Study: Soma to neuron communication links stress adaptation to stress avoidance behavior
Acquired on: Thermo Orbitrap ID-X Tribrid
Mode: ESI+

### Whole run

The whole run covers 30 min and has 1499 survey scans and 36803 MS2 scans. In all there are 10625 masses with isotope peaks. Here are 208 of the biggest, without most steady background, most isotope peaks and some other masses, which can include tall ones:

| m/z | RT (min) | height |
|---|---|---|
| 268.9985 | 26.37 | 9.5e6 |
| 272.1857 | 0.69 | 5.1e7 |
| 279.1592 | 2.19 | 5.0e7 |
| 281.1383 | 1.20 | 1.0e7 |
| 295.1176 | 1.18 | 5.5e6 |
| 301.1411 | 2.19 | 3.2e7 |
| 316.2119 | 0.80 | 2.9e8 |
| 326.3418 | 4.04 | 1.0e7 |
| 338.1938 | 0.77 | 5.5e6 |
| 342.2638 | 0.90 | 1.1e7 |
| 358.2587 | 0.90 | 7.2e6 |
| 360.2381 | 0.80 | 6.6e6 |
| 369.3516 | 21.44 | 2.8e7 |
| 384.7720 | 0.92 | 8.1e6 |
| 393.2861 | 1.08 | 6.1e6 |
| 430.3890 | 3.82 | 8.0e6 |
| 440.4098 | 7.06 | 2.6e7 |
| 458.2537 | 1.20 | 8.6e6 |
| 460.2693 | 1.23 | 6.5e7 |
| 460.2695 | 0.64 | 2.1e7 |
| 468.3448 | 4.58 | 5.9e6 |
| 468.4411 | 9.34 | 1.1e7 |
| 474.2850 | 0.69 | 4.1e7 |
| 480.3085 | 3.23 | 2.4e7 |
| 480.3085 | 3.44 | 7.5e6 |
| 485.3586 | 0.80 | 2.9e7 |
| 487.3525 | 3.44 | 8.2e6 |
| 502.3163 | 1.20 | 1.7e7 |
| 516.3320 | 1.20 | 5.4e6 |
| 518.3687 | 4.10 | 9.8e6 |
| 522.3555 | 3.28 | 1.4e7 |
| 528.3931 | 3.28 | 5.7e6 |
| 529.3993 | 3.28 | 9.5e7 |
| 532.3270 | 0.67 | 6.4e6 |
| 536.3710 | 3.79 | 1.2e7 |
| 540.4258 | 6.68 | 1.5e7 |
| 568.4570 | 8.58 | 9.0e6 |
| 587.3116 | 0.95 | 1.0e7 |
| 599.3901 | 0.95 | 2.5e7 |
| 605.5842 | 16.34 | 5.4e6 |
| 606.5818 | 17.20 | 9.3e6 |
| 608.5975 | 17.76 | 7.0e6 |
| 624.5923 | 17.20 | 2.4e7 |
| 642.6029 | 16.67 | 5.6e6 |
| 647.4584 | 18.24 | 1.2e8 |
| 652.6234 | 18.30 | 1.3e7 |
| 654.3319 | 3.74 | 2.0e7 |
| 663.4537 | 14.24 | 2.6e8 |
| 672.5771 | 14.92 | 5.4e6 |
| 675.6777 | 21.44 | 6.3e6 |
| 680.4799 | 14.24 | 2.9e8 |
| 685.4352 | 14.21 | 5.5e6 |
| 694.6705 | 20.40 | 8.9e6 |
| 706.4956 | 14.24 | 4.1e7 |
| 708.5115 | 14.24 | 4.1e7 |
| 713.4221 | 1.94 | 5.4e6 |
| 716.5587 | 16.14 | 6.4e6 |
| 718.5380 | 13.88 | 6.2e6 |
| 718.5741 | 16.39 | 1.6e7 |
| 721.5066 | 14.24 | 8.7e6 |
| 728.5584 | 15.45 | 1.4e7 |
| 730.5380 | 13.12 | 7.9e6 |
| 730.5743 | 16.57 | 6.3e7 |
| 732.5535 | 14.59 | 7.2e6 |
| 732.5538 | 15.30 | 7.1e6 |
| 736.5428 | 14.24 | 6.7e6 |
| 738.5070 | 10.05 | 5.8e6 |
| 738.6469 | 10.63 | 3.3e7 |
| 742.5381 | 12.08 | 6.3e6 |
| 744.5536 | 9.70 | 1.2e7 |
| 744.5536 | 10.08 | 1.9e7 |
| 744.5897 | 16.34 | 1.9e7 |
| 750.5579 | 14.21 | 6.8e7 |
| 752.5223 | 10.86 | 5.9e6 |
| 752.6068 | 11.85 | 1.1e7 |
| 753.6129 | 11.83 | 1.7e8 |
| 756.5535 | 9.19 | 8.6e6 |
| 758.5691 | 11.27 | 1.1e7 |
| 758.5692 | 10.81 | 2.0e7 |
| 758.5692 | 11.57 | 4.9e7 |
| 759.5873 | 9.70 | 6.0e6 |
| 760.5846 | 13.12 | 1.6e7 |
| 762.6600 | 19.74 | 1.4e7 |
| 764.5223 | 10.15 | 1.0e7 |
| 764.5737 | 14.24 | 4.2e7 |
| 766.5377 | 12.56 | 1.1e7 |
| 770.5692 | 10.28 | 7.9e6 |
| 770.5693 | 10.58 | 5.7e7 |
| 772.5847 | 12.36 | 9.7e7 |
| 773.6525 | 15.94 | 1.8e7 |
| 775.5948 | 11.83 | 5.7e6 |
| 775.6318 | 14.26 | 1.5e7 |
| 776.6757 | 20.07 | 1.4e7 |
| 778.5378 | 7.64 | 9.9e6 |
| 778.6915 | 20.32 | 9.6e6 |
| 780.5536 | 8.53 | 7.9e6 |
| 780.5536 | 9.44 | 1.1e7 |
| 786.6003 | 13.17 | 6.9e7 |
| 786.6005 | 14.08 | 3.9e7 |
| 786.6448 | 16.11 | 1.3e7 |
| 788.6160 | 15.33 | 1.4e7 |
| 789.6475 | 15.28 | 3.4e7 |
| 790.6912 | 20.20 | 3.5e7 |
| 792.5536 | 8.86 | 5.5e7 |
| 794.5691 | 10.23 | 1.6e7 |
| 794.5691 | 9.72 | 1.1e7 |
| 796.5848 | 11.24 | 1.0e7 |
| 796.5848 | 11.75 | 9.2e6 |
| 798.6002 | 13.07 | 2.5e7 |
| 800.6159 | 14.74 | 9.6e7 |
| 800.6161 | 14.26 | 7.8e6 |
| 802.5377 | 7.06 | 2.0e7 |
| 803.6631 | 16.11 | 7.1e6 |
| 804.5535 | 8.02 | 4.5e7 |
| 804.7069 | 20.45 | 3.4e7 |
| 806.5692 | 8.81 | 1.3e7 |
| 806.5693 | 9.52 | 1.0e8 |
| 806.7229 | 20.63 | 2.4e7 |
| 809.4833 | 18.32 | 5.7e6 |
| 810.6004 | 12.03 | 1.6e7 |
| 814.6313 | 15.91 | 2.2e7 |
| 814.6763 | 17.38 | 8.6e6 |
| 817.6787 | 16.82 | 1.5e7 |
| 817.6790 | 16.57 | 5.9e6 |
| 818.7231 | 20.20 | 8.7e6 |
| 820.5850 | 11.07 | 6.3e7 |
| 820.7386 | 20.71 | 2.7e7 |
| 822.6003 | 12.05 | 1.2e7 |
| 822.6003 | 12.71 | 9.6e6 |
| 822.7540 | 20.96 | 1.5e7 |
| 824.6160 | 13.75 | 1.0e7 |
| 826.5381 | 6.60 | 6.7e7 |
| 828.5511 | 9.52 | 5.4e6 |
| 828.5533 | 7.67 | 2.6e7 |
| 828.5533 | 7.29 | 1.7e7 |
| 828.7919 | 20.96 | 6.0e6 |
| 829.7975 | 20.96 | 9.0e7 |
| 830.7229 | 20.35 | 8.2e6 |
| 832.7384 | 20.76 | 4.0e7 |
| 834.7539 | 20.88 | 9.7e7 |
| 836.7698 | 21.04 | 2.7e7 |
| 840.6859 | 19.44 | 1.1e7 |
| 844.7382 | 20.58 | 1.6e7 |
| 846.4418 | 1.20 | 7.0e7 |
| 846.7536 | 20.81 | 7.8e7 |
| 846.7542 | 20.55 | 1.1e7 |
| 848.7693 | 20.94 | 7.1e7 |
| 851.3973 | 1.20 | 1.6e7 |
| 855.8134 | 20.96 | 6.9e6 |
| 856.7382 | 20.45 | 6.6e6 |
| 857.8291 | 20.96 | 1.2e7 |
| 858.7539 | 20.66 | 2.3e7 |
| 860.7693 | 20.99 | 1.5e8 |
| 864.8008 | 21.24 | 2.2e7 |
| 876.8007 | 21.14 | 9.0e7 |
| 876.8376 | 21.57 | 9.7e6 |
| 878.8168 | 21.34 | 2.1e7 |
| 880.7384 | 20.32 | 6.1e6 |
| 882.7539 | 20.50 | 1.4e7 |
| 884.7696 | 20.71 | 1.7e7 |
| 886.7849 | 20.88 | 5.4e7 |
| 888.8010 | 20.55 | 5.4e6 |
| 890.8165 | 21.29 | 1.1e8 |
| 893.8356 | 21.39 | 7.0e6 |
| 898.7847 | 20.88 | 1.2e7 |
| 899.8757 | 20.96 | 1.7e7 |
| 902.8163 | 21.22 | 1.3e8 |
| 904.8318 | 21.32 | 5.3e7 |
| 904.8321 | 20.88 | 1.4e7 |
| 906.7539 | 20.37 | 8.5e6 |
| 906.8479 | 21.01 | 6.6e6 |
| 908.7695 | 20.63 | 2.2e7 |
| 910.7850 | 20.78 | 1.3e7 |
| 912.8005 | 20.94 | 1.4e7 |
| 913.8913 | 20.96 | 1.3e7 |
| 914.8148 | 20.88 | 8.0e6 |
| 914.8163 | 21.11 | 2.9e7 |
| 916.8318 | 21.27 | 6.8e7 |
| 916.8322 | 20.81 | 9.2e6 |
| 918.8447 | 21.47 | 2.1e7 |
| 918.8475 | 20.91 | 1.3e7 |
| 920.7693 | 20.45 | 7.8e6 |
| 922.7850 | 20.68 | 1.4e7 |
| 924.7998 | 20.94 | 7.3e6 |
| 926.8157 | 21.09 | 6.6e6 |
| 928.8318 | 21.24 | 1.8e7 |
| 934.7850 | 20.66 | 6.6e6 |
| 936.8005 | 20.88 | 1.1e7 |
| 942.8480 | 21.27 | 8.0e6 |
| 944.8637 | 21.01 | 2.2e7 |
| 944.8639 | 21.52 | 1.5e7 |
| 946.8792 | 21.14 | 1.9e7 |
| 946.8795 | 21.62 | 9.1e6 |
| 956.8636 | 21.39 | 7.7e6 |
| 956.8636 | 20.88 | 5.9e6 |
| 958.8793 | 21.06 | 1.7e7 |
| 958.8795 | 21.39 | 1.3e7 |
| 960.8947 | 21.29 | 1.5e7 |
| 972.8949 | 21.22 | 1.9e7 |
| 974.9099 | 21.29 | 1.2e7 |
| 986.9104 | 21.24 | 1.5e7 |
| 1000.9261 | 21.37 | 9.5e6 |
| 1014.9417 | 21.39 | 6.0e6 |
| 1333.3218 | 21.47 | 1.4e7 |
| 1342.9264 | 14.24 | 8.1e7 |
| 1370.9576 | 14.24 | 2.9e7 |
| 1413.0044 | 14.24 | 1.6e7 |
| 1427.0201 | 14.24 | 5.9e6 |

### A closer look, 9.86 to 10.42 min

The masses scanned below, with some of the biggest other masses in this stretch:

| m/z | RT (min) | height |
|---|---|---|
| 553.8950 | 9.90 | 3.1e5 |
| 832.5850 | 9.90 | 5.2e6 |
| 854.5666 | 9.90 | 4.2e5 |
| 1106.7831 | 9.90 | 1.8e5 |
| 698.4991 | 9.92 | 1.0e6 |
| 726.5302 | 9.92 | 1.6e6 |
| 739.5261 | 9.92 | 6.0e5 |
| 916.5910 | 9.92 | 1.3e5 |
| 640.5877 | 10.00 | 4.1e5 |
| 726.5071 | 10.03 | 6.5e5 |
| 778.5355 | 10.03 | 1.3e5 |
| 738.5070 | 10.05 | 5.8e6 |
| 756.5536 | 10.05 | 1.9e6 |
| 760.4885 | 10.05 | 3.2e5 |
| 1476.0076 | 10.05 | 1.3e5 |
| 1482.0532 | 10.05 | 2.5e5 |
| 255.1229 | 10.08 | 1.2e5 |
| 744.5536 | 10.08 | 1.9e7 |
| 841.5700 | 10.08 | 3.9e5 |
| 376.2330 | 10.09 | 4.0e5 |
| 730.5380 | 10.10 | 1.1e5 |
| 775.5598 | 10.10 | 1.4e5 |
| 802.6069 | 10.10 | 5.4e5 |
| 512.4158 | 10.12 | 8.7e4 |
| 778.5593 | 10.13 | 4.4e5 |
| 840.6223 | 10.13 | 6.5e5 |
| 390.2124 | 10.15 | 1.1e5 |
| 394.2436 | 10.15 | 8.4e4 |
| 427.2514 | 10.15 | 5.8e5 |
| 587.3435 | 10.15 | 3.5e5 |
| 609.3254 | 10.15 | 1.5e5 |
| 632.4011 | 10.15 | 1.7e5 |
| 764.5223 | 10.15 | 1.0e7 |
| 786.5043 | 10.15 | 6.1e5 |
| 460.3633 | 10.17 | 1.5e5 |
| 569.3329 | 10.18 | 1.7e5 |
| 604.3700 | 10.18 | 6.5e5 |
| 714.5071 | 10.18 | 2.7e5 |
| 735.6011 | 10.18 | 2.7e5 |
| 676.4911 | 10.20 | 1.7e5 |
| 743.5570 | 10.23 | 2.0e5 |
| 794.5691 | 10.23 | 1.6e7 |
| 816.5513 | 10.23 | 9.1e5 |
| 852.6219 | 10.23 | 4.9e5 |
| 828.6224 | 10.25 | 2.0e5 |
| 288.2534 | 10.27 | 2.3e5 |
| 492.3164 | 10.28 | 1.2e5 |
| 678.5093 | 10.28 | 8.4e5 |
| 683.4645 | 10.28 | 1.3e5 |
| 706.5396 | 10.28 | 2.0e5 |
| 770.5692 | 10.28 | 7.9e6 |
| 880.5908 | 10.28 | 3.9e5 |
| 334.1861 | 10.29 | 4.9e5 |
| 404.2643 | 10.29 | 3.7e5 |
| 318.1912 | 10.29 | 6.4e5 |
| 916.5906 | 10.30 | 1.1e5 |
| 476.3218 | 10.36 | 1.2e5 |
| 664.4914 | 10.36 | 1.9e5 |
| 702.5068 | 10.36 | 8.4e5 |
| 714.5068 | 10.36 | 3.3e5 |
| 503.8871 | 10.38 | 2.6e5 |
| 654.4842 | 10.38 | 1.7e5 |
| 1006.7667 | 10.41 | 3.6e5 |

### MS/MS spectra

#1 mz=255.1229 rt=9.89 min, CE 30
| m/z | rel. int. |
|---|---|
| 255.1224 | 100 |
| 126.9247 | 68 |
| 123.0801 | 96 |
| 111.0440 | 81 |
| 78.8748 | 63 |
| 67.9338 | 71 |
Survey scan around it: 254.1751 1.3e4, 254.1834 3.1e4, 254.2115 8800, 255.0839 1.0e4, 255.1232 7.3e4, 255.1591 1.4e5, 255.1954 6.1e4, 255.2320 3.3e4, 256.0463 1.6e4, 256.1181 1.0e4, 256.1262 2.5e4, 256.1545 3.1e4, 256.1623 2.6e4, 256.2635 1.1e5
Best ion formula, uncertain: C13H19O5+. Another ion of the same compound would help confirm this. The spectrum may be mixed.

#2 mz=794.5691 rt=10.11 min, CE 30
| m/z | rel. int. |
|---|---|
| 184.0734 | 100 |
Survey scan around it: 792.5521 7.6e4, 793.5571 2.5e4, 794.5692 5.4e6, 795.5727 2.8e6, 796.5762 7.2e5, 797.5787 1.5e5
Ion C45H81NO8P+, likely [M+H]+ of C45H80NO8P; structure open. (p = 1.00). Class: Glycerophospholipids.
Peak assignments:
184.0734 C5H15NO4P+

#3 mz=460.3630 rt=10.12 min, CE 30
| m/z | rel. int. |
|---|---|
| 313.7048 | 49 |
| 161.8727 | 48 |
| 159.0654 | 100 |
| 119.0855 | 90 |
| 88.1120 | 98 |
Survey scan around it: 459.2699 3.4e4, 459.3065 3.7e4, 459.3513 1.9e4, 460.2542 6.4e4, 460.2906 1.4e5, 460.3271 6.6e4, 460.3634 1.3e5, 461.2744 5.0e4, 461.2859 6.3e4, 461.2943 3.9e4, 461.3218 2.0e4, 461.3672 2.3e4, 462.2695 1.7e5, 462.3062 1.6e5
Composition C25H50NO6+; not identified further. A better scan would help confirm this. (p = 0.95) The spectrum may be mixed.
Peak assignments:
119.0855 C9H11+
159.0654 C7H11O4+

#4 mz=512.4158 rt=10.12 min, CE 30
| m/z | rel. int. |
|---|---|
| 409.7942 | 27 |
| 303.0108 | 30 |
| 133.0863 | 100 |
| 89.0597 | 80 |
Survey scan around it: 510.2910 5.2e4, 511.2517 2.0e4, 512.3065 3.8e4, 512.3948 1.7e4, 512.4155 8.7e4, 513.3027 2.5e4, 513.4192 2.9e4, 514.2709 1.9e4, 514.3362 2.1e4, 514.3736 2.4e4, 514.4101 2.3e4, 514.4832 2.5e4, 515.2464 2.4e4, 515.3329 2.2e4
Ion C26H58NO8+, likely [M+NH4]+ of C26H54O8; structure open. (p = 0.72). Class: Organooxygen compounds.
Ranked candidates for C26H54O8 [M+NH4]+:
29% Dodecylheptaglycol, CCCCCCCCCCCCOCCOCCOCCOCCOCCOCCOCCO
10% CCCCCCOCCOCCOCCOCCOCCOCCOCCOCCCCCC
8% CCCCCCCOCCOCCOCCOCCOCCOCCOCCOCCCCC
53% other
Peak assignments:
89.0597 C4H9O2+
133.0863 C6H13O3+

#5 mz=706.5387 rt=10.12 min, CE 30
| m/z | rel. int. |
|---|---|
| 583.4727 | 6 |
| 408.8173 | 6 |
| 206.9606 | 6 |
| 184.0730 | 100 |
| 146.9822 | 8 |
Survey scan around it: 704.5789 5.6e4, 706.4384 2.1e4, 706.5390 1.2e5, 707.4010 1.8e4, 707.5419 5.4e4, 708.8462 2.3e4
Ion C38H77NO8P+, likely [M+H]+ of C38H76NO8P; structure open. (p = 0.75). Class: Glycerophospholipids.
Peak assignments:
184.0730 C5H15NO4P+

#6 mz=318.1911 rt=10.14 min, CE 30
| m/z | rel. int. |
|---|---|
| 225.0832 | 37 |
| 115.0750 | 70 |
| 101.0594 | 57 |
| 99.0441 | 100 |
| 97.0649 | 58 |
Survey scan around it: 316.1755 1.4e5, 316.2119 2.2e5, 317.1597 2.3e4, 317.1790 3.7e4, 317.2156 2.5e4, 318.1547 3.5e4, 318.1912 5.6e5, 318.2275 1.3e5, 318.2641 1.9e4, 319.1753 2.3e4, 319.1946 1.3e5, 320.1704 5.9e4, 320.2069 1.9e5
Best ion formula, uncertain: C15H28NO6+. (p = 0.72).
Peak assignments:
97.0649 C6H9O+
99.0441 C5H7O2+
101.0594 C5H9O2+
115.0750 C6H11O2+

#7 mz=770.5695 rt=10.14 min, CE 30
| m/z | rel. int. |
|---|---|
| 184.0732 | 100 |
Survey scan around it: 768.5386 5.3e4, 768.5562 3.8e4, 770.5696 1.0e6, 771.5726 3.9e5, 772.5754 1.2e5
Ion C43H81NO8P+, likely [M+H]+ of C43H80NO8P; structure open. (p = 0.88).
Peak assignments:
184.0732 C5H15NO4P+

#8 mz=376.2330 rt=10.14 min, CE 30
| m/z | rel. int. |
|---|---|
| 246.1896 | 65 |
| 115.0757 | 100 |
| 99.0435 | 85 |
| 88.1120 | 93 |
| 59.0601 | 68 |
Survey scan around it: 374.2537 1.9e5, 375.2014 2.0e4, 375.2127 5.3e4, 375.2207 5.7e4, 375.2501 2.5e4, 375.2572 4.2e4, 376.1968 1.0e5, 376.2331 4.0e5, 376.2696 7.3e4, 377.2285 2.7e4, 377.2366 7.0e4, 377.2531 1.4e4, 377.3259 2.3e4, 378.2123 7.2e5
Best ion formula, uncertain: C18H34NO7+. A better scan would help confirm this. (p = 0.87).
Peak assignments:
88.1120 C5H14N+
99.0435 C5H7O2+
115.0757 C6H11O2+

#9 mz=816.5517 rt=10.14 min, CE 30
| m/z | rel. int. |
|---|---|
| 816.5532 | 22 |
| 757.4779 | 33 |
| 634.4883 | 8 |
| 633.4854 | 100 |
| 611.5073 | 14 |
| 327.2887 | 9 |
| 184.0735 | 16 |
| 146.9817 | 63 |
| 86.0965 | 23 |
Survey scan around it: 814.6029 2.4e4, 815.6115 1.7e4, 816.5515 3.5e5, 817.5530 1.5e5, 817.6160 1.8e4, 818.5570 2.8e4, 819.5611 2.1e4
Comes out with scan 2, and the two masses fit one molecule, C45H80NO8P, as [M+H]+ there and [M+Na]+ here. That would make the ion C45H80NNaO8P+.
Peak assignments:
86.0965 C5H12N+
146.9817 C2H5NaO4P+
327.2887 C20H39O3+
757.4779 C42H71NaO8P+ (C3H9N lost)
816.5532 C45H80NNaO8P+ (precursor)

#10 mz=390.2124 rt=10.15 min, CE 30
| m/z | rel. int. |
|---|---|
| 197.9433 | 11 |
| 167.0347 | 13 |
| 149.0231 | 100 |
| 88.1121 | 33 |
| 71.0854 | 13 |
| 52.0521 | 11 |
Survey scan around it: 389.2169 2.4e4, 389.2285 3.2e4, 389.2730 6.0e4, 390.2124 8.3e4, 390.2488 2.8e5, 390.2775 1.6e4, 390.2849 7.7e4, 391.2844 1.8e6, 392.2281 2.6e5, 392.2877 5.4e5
Best ion formula, uncertain: C18H32NO8+. A better scan would help confirm this. (p = 0.71) The spectrum may be mixed.
Peak assignments:
71.0854 C5H11+
88.1121 C5H14N+
149.0231 C8H5O3+

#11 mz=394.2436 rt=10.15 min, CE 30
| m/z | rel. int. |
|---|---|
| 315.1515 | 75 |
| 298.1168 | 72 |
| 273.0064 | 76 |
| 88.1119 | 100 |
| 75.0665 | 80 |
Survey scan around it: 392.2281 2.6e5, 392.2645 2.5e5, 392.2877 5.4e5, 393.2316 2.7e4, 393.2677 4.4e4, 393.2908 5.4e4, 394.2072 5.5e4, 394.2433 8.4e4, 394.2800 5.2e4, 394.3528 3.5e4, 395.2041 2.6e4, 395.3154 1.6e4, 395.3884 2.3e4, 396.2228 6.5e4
Best ion formula, uncertain: C18H36NO8+. Another ion of the same compound would help confirm this. Much of the strong signal is not assigned to this ion. The spectrum may be mixed.

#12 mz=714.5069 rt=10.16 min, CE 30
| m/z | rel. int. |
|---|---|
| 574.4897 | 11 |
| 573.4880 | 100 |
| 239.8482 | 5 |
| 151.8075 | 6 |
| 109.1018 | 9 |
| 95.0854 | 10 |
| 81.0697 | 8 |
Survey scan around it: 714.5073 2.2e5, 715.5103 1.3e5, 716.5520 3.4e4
Fragments are those of a phosphatidylethanolamine. Mass fits PE 34:3, C39H72NO8P, as [M+H]+. Sum composition; the individual chains are not resolved.
Peak assignments:
81.0697 C6H9+
95.0854 C7H11+
109.1018 C8H13+
573.4880 C37H65O4+

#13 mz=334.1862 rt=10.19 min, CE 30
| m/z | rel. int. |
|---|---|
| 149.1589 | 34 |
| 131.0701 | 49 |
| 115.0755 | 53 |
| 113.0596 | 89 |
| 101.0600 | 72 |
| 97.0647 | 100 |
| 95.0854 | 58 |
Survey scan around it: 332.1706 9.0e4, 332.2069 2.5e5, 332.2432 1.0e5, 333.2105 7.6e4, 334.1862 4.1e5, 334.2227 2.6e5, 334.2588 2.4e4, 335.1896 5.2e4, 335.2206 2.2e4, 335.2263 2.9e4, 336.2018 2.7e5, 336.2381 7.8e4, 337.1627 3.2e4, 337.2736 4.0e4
Composition C15H28NO7+; not identified further. (p = 0.97).
Peak assignments:
95.0854 C7H11+
97.0647 C6H9O+
101.0600 C5H9O2+
113.0596 C6H9O2+
115.0755 C6H11O2+
131.0701 C6H11O3+

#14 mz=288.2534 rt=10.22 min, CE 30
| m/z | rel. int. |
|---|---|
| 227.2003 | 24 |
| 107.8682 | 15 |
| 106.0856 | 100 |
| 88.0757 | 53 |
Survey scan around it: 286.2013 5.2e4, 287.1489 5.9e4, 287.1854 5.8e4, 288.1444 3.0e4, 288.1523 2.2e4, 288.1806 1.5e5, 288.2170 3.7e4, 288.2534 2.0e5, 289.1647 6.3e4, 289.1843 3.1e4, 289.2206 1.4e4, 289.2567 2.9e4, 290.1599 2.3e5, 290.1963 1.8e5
[M+H]+ of C16H33NO3: Lauryl diethanolamide, CCCCCCCCCCCC(=O)N(CCO)CCO, or an isomer much like it. (p = 0.99). Class: Fatty Acyls.
Ranked candidates for C16H33NO3 [M+H]+:
16% Lauryl diethanolamide, CCCCCCCCCCCC(=O)N(CCO)CCO
84% other
Peak assignments:
88.0757 C4H10NO+
106.0856 C4H12NO2+
227.2003 C14H27O2+ (C2H7NO lost)

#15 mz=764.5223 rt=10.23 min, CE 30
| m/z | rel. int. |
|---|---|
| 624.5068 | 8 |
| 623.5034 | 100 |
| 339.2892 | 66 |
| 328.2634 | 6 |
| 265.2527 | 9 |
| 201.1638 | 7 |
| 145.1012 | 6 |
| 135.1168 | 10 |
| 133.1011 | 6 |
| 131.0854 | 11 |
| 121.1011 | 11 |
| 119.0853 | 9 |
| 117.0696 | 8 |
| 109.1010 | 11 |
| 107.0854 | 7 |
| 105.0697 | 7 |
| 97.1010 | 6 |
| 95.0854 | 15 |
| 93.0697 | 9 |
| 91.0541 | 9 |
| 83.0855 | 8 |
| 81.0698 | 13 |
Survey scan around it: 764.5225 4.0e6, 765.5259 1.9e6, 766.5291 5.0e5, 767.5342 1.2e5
phosphatidylethanolamine; PE 38:6; C43H74NO8P; [M+H]+.
Peak assignments:
81.0698 C6H9+
83.0855 C6H11+
91.0541 C7H7+
93.0697 C7H9+
95.0854 C7H11+
97.1010 C7H13+
105.0697 C8H9+
107.0854 C8H11+
109.1010 C8H13+
117.0696 C9H9+
119.0853 C9H11+
121.1011 C9H13+
131.0854 C10H11+
133.1011 C10H13+
135.1168 C10H15+
145.1012 C11H13+
201.1638 C15H21+
265.2527 C18H33O+
328.2634 C22H34NO+
339.2892 C21H39O3+
623.5034 C41H67O4+

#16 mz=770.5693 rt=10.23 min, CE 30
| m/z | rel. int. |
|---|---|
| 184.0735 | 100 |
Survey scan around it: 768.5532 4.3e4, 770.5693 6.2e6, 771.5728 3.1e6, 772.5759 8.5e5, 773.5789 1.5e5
Ion C43H81NO8P+, likely [M+H]+ of C43H80NO8P; structure open. (p = 0.98).
Peak assignments:
184.0735 C5H15NO4P+

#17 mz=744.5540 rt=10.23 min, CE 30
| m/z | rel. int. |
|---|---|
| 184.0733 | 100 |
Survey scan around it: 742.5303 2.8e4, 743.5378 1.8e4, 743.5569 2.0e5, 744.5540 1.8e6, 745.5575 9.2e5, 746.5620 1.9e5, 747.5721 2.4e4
Composition C41H79NO8P+; not identified further. (p = 1.00). Class: Glycerophospholipids.
Peak assignments:
184.0733 C5H15NO4P+

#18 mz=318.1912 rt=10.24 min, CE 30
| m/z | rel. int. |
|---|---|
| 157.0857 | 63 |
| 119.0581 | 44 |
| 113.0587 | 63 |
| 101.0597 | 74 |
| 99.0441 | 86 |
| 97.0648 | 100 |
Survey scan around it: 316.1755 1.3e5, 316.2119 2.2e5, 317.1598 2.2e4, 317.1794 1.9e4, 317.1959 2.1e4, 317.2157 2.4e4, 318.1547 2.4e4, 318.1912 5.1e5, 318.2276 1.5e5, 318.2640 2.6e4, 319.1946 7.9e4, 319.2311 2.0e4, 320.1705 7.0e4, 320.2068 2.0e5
Composition C15H28NO6+; not identified further. (p = 0.99).
Peak assignments:
97.0648 C6H9O+
99.0441 C5H7O2+
101.0597 C5H9O2+
113.0587 C6H9O2+
157.0857 C8H13O3+

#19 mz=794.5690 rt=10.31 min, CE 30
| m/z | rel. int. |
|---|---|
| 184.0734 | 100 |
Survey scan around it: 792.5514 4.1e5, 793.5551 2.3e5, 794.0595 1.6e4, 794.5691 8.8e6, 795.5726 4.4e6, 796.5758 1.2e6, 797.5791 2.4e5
Ion C45H81NO8P+, likely [M+H]+ of C45H80NO8P; structure open. (p = 1.00). Class: Glycerophospholipids.
Peak assignments:
184.0734 C5H15NO4P+

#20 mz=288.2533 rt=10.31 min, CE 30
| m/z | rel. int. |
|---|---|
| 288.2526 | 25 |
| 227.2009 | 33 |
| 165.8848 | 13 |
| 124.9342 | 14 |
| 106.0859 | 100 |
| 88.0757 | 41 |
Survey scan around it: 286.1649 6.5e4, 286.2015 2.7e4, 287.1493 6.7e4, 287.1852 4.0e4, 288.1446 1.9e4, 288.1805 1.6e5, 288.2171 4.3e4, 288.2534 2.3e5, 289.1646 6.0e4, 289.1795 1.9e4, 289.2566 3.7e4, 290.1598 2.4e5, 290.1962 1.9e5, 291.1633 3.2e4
[M+H]+ of C16H33NO3: Lauryl diethanolamide, CCCCCCCCCCCC(=O)N(CCO)CCO, or an isomer much like it. (p = 0.98). Class: Fatty Acyls.
Ranked candidates for C16H33NO3 [M+H]+:
16% Lauryl diethanolamide, CCCCCCCCCCCC(=O)N(CCO)CCO
84% other
Peak assignments:
88.0757 C4H10NO+
106.0859 C4H12NO2+
227.2009 C14H27O2+ (C2H7NO lost)
288.2526 C16H34NO3+ (precursor)

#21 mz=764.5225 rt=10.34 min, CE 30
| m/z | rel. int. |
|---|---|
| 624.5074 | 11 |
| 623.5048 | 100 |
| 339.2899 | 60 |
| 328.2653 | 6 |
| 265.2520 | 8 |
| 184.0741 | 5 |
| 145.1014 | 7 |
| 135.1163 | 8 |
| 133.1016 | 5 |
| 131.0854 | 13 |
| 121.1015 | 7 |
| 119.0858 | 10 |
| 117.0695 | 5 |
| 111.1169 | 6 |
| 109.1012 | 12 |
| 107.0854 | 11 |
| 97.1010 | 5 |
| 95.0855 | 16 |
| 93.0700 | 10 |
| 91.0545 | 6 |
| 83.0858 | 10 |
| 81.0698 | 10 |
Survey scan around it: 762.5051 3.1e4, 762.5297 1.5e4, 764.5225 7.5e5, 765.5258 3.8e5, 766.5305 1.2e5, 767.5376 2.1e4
Composition C43H75NO8P+; not identified further. (p = 1.00). Class: Glycerophospholipids.
Peak assignments:
81.0698 C6H9+
83.0858 C6H11+
91.0545 C7H7+
93.0700 C7H9+
95.0855 C7H11+
97.1010 C7H13+
107.0854 C8H11+
109.1012 C8H13+
111.1169 C8H15+
117.0695 C9H9+
119.0858 C9H11+
121.1015 C9H13+
131.0854 C10H11+
133.1016 C10H13+
135.1163 C10H15+
145.1014 C11H13+
265.2520 C18H33O+
339.2899 C21H39O3+

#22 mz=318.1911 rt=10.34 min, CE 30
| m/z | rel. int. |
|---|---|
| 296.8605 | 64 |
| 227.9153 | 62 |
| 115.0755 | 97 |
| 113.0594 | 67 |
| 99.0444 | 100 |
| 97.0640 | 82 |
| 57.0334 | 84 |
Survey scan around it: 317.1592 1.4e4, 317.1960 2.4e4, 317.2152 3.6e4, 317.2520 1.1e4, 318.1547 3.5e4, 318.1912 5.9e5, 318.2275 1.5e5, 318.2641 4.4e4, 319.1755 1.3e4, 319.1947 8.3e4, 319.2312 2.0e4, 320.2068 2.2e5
Best ion formula, uncertain: C15H28NO6+. (p = 0.82).
Ranked candidates for C15H27NO6 [M+H]+:
10% CC1(C)OCC(COCCOCCOCCOCCC#N)O1
90% other
Peak assignments:
57.0334 C3H5O+
97.0640 C6H9O+
99.0444 C5H7O2+
113.0594 C6H9O2+
115.0755 C6H11O2+

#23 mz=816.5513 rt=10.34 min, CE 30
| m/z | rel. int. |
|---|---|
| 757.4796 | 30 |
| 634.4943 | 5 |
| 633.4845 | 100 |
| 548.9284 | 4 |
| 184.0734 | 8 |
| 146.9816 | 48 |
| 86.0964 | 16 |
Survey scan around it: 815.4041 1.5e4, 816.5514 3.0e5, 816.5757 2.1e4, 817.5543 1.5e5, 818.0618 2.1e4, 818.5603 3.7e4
This mass peaks at the same time as that of scan 2, and the two masses fit one molecule, C45H80NO8P, as [M+H]+ there and [M+Na]+ here. That would make the ion C45H80NNaO8P+.
Peak assignments:
86.0964 C5H12N+
146.9816 C2H5NaO4P+

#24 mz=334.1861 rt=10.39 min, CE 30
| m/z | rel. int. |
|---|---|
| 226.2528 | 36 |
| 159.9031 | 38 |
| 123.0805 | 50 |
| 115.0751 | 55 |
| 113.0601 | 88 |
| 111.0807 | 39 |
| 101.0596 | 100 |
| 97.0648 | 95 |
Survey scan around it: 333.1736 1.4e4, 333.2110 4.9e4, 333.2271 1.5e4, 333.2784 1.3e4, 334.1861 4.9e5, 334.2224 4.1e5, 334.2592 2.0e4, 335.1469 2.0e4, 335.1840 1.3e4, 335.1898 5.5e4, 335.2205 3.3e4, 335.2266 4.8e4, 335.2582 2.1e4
Ion C15H28NO7+, likely [M+NH4]+ of C15H24O7; structure open. (p = 0.77).
Peak assignments:
97.0648 C6H9O+
101.0596 C5H9O2+
111.0807 C7H11O+
113.0601 C6H9O2+
115.0751 C6H11O2+
123.0805 C8H11O+

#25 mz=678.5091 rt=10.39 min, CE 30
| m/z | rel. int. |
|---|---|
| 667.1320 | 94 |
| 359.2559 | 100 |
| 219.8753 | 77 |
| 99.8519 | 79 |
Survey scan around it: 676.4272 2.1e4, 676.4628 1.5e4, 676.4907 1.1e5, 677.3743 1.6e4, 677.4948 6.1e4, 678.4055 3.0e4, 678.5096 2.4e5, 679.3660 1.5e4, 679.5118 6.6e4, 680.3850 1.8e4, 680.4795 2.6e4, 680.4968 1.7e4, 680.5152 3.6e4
Composition C43H68NO5+; not identified further. A better scan would help confirm this. Much of the strong signal is not assigned to this ion.

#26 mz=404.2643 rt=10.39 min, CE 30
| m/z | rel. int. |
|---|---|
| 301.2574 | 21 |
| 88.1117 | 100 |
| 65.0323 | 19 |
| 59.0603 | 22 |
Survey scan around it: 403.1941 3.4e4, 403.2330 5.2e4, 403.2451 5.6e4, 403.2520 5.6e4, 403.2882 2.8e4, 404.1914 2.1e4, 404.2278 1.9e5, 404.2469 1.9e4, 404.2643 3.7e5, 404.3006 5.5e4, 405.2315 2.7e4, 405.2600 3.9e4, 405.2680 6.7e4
Best ion formula, uncertain: C20H38NO7+. Another ion of the same compound would help confirm this. (p = 0.76).
Peak assignments:
88.1117 C5H14N+

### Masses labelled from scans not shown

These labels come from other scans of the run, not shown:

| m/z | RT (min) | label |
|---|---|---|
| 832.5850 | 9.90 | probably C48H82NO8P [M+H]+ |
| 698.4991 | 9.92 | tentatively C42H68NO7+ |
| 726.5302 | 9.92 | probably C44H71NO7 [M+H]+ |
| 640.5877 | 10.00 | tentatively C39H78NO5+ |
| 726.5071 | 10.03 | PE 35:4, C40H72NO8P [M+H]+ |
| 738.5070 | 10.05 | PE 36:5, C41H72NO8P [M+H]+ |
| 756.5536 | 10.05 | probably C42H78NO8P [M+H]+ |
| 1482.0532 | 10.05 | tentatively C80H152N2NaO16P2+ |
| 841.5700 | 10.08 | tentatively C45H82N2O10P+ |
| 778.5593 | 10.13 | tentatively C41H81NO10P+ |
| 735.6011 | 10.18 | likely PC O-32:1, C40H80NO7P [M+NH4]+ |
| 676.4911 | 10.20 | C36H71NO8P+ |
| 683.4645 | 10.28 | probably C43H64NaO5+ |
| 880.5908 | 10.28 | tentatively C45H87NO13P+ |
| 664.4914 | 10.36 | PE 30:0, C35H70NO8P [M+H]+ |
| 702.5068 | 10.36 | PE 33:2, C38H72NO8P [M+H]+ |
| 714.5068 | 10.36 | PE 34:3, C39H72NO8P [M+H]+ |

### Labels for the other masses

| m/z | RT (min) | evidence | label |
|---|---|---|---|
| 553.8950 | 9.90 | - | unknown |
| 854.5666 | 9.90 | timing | probably [M+Na]+ of the molecule that gives 832.5850 (C48H82NO8P) |
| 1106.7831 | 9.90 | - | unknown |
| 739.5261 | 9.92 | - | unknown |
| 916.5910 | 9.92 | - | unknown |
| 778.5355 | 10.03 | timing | probably [M+Na]+ of the molecule that gives 756.5536 (C42H78NO8P) |
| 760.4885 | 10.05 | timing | probably [M+Na]+ of the molecule that gives 738.5070 (PE 36:5) |
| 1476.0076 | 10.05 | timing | probably [2M+H]+ of the molecule that gives 738.5070 (PE 36:5) |
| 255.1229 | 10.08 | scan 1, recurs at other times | tentatively C13H19O5+ (the spectrum may be mixed) (perhaps background, or a peak's tail) |
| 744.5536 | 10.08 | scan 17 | C41H79NO8P+ |
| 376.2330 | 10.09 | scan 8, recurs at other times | tentatively C18H34NO7+ (perhaps background, or a peak's tail) |
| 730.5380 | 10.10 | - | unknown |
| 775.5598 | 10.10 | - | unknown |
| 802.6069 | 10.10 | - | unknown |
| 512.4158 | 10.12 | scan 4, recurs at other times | probably C26H54O8 [M+NH4]+ (perhaps background, or a peak's tail) |
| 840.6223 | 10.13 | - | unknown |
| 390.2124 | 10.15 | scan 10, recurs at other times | tentatively C18H32NO8+ (the spectrum may be mixed) (perhaps background, or a peak's tail) |
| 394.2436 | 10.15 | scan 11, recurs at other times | tentatively C18H36NO8+ (the spectrum may be mixed) (perhaps background, or a peak's tail) |
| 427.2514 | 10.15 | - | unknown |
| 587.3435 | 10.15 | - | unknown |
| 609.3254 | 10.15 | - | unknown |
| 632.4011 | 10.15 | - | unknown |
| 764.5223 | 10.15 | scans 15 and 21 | PE 38:6, C43H74NO8P [M+H]+ |
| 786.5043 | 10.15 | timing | probably [M+Na]+ of the molecule that gives 764.5223 (PE 38:6) |
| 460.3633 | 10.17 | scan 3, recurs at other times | probably C25H50NO6+ (the spectrum may be mixed) (perhaps background, or a peak's tail) |
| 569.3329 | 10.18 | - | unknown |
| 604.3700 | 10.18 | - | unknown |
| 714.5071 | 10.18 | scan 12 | PE 34:3, C39H72NO8P [M+H]+ |
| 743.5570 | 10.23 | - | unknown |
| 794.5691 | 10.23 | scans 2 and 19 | probably C45H80NO8P [M+H]+ |
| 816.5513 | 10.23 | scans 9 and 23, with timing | probably [M+Na]+ of the molecule that gives 794.5691 (C45H80NO8P) |
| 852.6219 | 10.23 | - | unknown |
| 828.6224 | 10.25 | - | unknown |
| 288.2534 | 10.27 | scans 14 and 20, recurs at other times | Lauryl diethanolamide or an isomer, C16H33NO3 [M+H]+, usually a lab contaminant (perhaps background, or a peak's tail) |
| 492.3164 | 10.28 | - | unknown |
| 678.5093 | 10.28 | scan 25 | probably C43H68NO5+ (the spectrum may be mixed) |
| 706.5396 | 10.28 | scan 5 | probably C38H76NO8P [M+H]+ |
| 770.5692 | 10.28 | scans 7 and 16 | probably C43H80NO8P [M+H]+ |
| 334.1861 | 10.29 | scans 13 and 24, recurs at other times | probably C15H24O7 [M+NH4]+ (perhaps background, or a peak's tail) |
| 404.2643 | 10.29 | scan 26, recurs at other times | tentatively C20H38NO7+ (perhaps background, or a peak's tail) |
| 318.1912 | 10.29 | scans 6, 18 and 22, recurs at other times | tentatively C15H28NO6+ (perhaps background, or a peak's tail) |
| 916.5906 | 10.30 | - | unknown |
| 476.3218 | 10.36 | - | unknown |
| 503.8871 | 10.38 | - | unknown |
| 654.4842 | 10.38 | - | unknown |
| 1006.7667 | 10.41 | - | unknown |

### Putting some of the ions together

- At 9.90 min, 2 masses probably come from one molecule, C48H82NO8P: 832.5850 [M+H]+ and 854.5666 [M+Na]+.
- At 10.05 min, 3 masses probably come from one molecule, PE 36:5 (C41H72NO8P): 738.5070 [M+H]+, 760.4885 [M+Na]+ and 1476.0076 [2M+H]+.
- At 10.05 min, 2 masses probably come from one molecule, C42H78NO8P: 756.5536 [M+H]+ and 778.5355 [M+Na]+.
- At 10.15 min, 2 masses probably come from one molecule, PE 38:6 (C43H74NO8P): 764.5223 [M+H]+ and 786.5043 [M+Na]+.
- At 10.23 min, 2 masses probably come from one molecule, C45H80NO8P: 794.5691 [M+H]+ and 816.5513 [M+Na]+.